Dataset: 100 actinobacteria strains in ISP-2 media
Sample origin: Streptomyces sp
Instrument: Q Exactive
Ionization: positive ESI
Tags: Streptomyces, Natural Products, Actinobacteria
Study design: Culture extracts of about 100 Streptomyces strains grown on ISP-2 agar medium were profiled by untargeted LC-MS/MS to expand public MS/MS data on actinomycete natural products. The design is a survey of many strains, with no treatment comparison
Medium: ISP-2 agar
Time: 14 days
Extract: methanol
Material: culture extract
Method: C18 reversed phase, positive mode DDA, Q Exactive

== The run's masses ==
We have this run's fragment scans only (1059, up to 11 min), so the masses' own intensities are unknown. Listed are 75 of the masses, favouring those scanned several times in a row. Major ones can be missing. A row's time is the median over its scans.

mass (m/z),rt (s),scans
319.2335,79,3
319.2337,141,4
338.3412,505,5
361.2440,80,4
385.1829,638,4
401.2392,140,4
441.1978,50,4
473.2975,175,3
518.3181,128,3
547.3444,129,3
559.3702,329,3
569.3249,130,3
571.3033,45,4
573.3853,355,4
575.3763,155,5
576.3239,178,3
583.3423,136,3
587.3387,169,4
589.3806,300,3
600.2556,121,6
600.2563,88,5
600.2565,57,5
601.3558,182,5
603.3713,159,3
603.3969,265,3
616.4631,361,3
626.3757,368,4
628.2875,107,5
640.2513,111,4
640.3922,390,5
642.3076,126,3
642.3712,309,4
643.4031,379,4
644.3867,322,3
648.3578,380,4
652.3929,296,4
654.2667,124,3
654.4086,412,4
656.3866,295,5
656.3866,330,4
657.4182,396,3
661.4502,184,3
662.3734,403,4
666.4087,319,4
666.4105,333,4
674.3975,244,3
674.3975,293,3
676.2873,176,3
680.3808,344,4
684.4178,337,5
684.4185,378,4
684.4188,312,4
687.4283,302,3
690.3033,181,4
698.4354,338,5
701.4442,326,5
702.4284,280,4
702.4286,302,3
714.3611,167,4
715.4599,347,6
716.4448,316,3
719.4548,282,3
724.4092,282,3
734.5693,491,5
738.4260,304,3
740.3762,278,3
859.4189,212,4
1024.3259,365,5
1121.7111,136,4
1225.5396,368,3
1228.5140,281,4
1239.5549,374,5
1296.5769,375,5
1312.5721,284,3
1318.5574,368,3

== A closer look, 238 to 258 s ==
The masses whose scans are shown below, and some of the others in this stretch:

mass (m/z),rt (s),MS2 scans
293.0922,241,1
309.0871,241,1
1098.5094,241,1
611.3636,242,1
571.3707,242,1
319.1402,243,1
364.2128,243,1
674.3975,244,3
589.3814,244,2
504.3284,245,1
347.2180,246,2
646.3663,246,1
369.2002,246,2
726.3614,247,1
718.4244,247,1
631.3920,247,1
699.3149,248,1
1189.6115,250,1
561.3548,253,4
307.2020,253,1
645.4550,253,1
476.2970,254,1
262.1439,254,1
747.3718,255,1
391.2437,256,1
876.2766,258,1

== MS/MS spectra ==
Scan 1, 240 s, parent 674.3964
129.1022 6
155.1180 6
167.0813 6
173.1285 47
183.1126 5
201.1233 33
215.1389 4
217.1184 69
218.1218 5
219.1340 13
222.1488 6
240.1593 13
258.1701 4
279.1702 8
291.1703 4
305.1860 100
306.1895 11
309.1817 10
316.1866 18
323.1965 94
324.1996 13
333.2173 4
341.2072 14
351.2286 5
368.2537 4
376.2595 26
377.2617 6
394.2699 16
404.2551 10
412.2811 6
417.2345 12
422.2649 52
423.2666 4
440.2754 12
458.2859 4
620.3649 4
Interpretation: C31H56N5O11+; most likely C31H55N5O11 as [M+H]+. No structure assigned. (p = 0.86).
Peaks: 440.2754 C22H38N3O6+; 422.2649 C22H36N3O5+; 412.2811 C21H38N3O5+; 404.2551 C22H34N3O4+; 394.2699 C21H36N3O4+; 376.2595 C21H34N3O3+; 368.2537 C19H34N3O4+; 351.2286 C19H31N2O4+; 341.2072 C17H29N2O5+; 333.2173 C19H29N2O3+; 323.1965 C17H27N2O4+; 316.1866 C14H26N3O5+; 309.1817 C16H25N2O4+; 305.1860 C17H25N2O3+; 291.1703 C16H23N2O3+; 279.1702 C15H23N2O3+; 258.1701 C13H24NO4+; 240.1593 C13H22NO3+; 222.1488 C13H20NO2+; 219.1340 C9H19N2O4+; 217.1184 C9H17N2O4+; 183.1126 C9H15N2O2+; 173.1285 C8H17N2O2+; 167.0813 C8H11N2O2+; 155.1180 C8H15N2O+; 129.1022 C6H13N2O+

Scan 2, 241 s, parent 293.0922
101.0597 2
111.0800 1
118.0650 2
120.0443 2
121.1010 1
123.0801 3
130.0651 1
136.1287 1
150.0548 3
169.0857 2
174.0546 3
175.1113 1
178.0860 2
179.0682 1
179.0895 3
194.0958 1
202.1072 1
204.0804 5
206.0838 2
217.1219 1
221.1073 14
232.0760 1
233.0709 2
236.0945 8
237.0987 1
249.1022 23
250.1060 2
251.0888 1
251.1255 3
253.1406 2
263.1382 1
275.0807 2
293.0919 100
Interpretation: C17H13N2O3+; most likely C17H12N2O3 as [M+H]+. No structure assigned. (p = 0.83).
Peaks: 293.0919 precursor; 275.0807 C17H11N2O2+ loss of H2O; 249.1022 C16H13N2O+ loss of CO2; 236.0945 C15H12N2O+•; 233.0709 C15H9N2O+ loss of C2H4O2; 232.0760 C16H10NO+ loss of CH3NO2; 221.1073 C15H13N2+ loss of C2O3; 204.0804 C15H10N+ loss of C2H3NO3; 194.0958 C14H12N+ loss of C3HNO3; 174.0546 C10H8NO2+ loss of C7H5NO; 150.0548 C8H8NO2+ loss of C9H5NO; 130.0651 C9H8N+ loss of C8H5NO3; 120.0443 C7H6NO+ loss of C10H7NO2; 118.0650 C8H8N+ loss of C9H5NO3

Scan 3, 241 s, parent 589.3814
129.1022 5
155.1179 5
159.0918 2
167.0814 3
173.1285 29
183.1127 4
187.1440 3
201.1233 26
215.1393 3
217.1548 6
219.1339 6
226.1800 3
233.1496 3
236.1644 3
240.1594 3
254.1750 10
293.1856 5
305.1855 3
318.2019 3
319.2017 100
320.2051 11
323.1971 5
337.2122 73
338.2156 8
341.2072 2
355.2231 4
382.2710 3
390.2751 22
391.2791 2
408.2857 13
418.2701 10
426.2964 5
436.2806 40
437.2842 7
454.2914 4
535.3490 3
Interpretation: Low-mass fragments fit 173.1285 C8H17N2O2+, 155.1179 C8H15N2O+.

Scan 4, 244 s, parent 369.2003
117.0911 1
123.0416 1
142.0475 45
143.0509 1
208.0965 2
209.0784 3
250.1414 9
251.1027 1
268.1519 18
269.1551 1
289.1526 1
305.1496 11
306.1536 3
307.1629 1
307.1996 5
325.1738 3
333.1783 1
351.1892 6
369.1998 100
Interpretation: C16H30N2NaO6+; most likely C16H30N2O6 as [M+Na]+. No structure assigned. (p = 0.98).
Candidates for C16H30N2O6 [M+Na]+, with the chance of each: CCCCCCCC(=O)NC(C(=O)NC(C(=O)O)C(C)O)C(C)O (in silico) (0.09); CCCCCCCC(O)CC(=O)NCC(=O)NC(C(=O)O)C(C)O (in silico) (0.04); other (0.87)
Peaks: 369.1998 precursor; 351.1892 C16H28N2NaO5+ loss of H2O; 325.1738 C14H26N2NaO5+ loss of C2H4O; 307.1996 C15H28N2NaO3+ loss of CH2O3; 268.1519 C12H23NNaO4+ loss of C4H7NO2; 250.1414 C12H21NNaO3+ loss of C4H9NO3; 209.0784 C9H14NaO4+ loss of C7H16N2O2; 142.0475 C4H9NNaO3+

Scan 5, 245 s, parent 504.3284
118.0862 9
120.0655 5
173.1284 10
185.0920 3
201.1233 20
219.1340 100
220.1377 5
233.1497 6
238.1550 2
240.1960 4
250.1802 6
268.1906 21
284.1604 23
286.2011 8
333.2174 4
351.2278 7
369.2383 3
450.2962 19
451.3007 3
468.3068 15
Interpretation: Ion formula probably C24H46N3O8+. (p = 0.80).
Peaks: 468.3068 C24H42N3O6+ loss of 2 H2O; 450.2962 C24H40N3O5+ loss of 3 H2O; 286.2011 C15H28NO4+; 284.1604 C13H22N3O4+; 268.1906 C15H26NO3+; 250.1802 C15H24NO2+; 240.1960 C14H26NO2+; 233.1497 C10H21N2O4+; 219.1340 C9H19N2O4+; 173.1284 C8H17N2O2+; 120.0655 C4H10NO3+; 118.0862 C5H12NO2+

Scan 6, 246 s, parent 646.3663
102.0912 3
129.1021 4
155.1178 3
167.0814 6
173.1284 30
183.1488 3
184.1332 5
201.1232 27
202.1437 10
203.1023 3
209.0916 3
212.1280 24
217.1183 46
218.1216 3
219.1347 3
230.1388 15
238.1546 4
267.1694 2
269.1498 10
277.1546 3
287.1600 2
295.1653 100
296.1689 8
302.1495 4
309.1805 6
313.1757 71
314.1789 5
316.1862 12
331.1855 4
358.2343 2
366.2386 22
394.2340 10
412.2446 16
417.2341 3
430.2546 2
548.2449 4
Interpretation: Low-mass fragments fit 173.1284 C8H17N2O2+, 167.0814 C8H11N2O2+.

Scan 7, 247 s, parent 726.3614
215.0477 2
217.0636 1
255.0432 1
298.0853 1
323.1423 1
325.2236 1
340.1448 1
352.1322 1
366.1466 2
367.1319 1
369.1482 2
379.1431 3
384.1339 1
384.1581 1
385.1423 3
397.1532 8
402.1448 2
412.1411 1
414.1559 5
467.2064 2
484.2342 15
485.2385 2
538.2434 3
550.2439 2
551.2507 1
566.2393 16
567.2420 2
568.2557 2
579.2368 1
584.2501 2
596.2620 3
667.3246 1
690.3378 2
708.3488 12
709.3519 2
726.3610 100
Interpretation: C36H49FN7O8+ fits the precursor's mass; [M+H]+ of C36H48FN7O8. Structure not assigned.
Peaks: 726.3610 precursor; 708.3488 C36H47FN7O7+ loss of H2O; 667.3246 C34H44FN6O7+ loss of C2H5NO; 596.2620 C29H35FN7O6+ loss of C7H14O2; 584.2501 C29H35FN5O7+ loss of C7H14N2O; 568.2557 C29H35FN5O6+ loss of C7H14N2O2; 217.0636 C9H6FN6+; 215.0477 C9H4FN6+

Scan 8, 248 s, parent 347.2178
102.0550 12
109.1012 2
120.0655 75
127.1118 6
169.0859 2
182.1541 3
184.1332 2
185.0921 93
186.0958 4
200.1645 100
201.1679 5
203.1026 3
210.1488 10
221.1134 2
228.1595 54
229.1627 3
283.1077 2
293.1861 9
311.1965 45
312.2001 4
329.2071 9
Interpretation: Appears at about the same time as scan 4, and the two masses fit one molecule, C16H30N2O6, as [M+Na]+ there and [M+H]+ here. The ion is then C16H31N2O6+.
Candidates for C16H30N2O6 [M+H]+, with the chance of each: CCCCCCCC(=O)NC(C(=O)NC(C(=O)O)C(C)O)C(C)O (in silico) (0.16); other (0.84)
Peaks: 329.2071 C16H29N2O5+ loss of H2O; 311.1965 C16H27N2O4+ loss of 2 H2O; 293.1861 C16H25N2O3+ loss of 3 H2O; 228.1595 C12H22NO3+ loss of C4H9NO3; 210.1488 C12H20NO2+ loss of C4H11NO4; 200.1645 C11H22NO2+ loss of C5H9NO4; 185.0921 C8H13N2O3+ loss of C8H18O3; 127.1118 C8H15O+; 120.0655 C4H10NO3+; 102.0550 C4H8NO2+

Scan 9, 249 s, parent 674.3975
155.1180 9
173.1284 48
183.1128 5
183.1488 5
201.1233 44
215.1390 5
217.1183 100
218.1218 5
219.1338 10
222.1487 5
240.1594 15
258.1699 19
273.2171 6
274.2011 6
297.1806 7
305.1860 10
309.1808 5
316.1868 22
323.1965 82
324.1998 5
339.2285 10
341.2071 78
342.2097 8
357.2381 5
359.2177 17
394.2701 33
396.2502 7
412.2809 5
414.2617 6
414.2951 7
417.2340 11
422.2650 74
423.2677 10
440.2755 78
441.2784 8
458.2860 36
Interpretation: C31H56N5O11+; most likely C31H55N5O11 as [M+H]+. No structure assigned. (p = 0.86).
Peaks: 458.2860 C22H40N3O7+; 440.2755 C22H38N3O6+; 422.2650 C22H36N3O5+; 414.2951 C21H40N3O5+; 412.2809 C21H38N3O5+; 396.2502 C20H34N3O5+; 394.2701 C21H36N3O4+; 359.2177 C17H31N2O6+; 357.2381 C18H33N2O5+; 341.2071 C17H29N2O5+; 339.2285 C18H31N2O4+; 323.1965 C17H27N2O4+; 316.1868 C14H26N3O5+; 309.1808 C16H25N2O4+; 305.1860 C17H25N2O3+; 297.1806 C15H25N2O4+; 274.2011 C14H28NO4+; 273.2171 C14H29N2O3+; 258.1699 C13H24NO4+; 240.1594 C13H22NO3+; 222.1487 C13H20NO2+; 219.1338 C9H19N2O4+; 217.1183 C9H17N2O4+; 215.1390 C10H19N2O3+; 183.1488 C10H19N2O+; 183.1128 C9H15N2O2+; 173.1284 C8H17N2O2+; 155.1180 C8H15N2O+

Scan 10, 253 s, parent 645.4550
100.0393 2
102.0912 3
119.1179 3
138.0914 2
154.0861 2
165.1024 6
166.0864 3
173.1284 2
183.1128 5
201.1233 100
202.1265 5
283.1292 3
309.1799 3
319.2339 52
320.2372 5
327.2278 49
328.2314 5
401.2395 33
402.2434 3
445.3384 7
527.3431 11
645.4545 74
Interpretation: Level 3: related to the [M+H]+ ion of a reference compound, CCCCCCCCCCCCCC(=O)N(O)CCCCCNC(=O)CCC(=O)N(O)CCCCCNC(=O)CCC(=O)N(O)CCCCCN, with -C6H12 (-84.0939 Da). 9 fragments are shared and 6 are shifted. So [M+H]+ of C31H60N6O8. Reads as C6H12 fewer (shorter chain). The formula is firmer than the structure.
Peaks: 645.4545 precursor; 527.3431 C26H47N4O7+ loss of C5H14N2O; 401.2395 C18H33N4O6+; 183.1128 C9H15N2O2+; 165.1024 C9H13N2O+

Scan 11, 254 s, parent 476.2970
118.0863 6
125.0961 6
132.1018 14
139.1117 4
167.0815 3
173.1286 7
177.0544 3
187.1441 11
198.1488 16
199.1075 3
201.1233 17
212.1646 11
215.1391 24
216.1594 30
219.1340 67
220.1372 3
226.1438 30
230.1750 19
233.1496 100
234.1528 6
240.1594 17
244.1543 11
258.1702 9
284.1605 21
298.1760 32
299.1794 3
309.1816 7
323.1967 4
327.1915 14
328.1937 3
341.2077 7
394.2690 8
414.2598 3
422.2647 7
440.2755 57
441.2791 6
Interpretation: C22H42N3O8+; most likely C22H41N3O8 as [M+H]+. No structure assigned. (p = 0.98).
Peaks: 440.2755 C22H38N3O6+ loss of 2 H2O; 422.2647 C22H36N3O5+ loss of 3 H2O; 394.2690 C21H36N3O4+; 341.2077 C17H29N2O5+ loss of C5H13NO3; 327.1915 C16H27N2O5+ loss of C6H15NO3; 298.1760 C14H24N3O4+ loss of C8H18O4; 284.1605 C13H22N3O4+ loss of C9H20O4; 258.1702 C13H24NO4+; 244.1543 C12H22NO4+; 240.1594 C13H22NO3+; 233.1496 C10H21N2O4+; 230.1750 C12H24NO3+; 226.1438 C12H20NO3+; 219.1340 C9H19N2O4+; 216.1594 C11H22NO3+; 215.1391 C10H19N2O3+; 212.1646 C12H22NO2+; 198.1488 C11H20NO2+; 187.1441 C9H19N2O2+; 173.1286 C8H17N2O2+; 139.1117 C9H15O+; 132.1018 C6H14NO2+; 125.0961 C8H13O+; 118.0863 C5H12NO2+

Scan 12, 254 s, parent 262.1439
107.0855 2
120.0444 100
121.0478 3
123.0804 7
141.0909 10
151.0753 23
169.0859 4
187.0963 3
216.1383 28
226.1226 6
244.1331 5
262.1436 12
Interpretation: Ion formula C15H20NO3+; adduct and structure open. (p = 1.00).
Peaks: 262.1436 precursor; 244.1331 C15H18NO2+ loss of H2O; 226.1226 C15H16NO+ loss of 2 H2O; 216.1383 C14H18NO+ loss of CH2O2; 151.0753 C9H11O2+ loss of C6H9NO; 141.0909 C8H13O2+ loss of C7H7NO; 123.0804 C8H11O+ loss of C7H9NO2; 120.0444 C7H6NO+ loss of C8H14O2

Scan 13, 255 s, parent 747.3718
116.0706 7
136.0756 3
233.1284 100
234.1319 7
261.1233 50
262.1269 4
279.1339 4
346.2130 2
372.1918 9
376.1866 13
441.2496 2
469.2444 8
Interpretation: C39H51N6O9+; most likely C39H50N6O9 as [M+H]+. No structure assigned. (p = 0.96). Likely class: Polypeptides.
Peaks: 376.1866 C19H26N3O5+; 372.1918 C20H26N3O4+; 279.1339 C14H19N2O4+; 261.1233 C14H17N2O3+; 233.1284 C13H17N2O2+; 116.0706 C5H10NO2+

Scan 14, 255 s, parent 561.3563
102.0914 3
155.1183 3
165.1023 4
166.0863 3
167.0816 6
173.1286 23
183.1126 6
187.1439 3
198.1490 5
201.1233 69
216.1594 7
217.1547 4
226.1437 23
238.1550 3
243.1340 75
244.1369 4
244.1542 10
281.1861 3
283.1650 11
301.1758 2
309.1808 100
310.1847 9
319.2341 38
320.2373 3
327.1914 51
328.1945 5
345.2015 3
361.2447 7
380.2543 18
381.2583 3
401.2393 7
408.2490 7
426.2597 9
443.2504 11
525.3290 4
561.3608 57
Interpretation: Low-mass fragments fit 173.1286 C8H17N2O2+, 167.0816 C8H11N2O2+.

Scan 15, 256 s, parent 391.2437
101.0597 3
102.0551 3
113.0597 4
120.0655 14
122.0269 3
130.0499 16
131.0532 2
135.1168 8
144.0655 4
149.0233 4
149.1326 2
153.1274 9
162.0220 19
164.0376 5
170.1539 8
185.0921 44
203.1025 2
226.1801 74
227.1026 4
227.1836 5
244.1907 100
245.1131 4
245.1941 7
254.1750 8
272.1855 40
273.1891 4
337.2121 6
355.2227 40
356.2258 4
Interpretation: Ion formula probably C18H35N2O7+. (p = 0.63).
Peaks: 355.2227 C18H31N2O5+ loss of 2 H2O; 337.2121 C18H29N2O4+ loss of 3 H2O; 272.1855 C14H26NO4+ loss of C4H9NO3; 254.1750 C14H24NO3+ loss of C4H11NO4; 244.1907 C13H26NO3+ loss of C5H9NO4; 226.1801 C13H24NO2+ loss of C5H11NO5; 185.0921 C8H13N2O3+; 170.1539 C10H20NO+; 153.1274 C10H17O+; 144.0655 C6H10NO3+; 135.1168 C10H15+; 130.0499 C5H8NO3+; 120.0655 C4H10NO3+

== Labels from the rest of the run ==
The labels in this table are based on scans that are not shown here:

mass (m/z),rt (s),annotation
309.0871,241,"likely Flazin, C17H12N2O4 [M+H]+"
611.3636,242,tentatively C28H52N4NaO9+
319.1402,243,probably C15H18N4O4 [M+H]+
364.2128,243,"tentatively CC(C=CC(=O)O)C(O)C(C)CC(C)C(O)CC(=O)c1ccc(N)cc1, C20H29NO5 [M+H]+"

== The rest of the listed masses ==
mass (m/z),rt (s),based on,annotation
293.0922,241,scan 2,probably C17H12N2O3 [M+H]+
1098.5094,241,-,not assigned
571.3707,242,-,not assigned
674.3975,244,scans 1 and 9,probably C31H55N5O11 [M+H]+
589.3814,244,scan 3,not assigned
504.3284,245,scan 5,tentatively C24H46N3O8+
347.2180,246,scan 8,probably C16H30N2O6 [M+H]+
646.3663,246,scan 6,not assigned
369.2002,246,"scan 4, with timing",probably [M+Na]+ of the molecule that gives 347.2180 (C16H30N2O6)
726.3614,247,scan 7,probably C36H48FN7O8 [M+H]+
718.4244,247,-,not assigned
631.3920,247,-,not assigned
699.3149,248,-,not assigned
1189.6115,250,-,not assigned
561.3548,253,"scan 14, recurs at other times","not assigned (perhaps background, or a peak's tail)"
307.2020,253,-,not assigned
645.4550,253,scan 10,probably C31H60N6O8 [M+H]+
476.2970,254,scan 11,probably C22H41N3O8 [M+H]+
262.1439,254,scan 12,C15H20NO3+
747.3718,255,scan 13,probably C39H50N6O9 [M+H]+
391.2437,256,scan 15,tentatively C18H35N2O7+
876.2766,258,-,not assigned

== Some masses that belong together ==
- At 246 s, 2 masses probably come from one molecule, C16H30N2O6: 347.2180 [M+H]+ and 369.2002 [M+Na]+.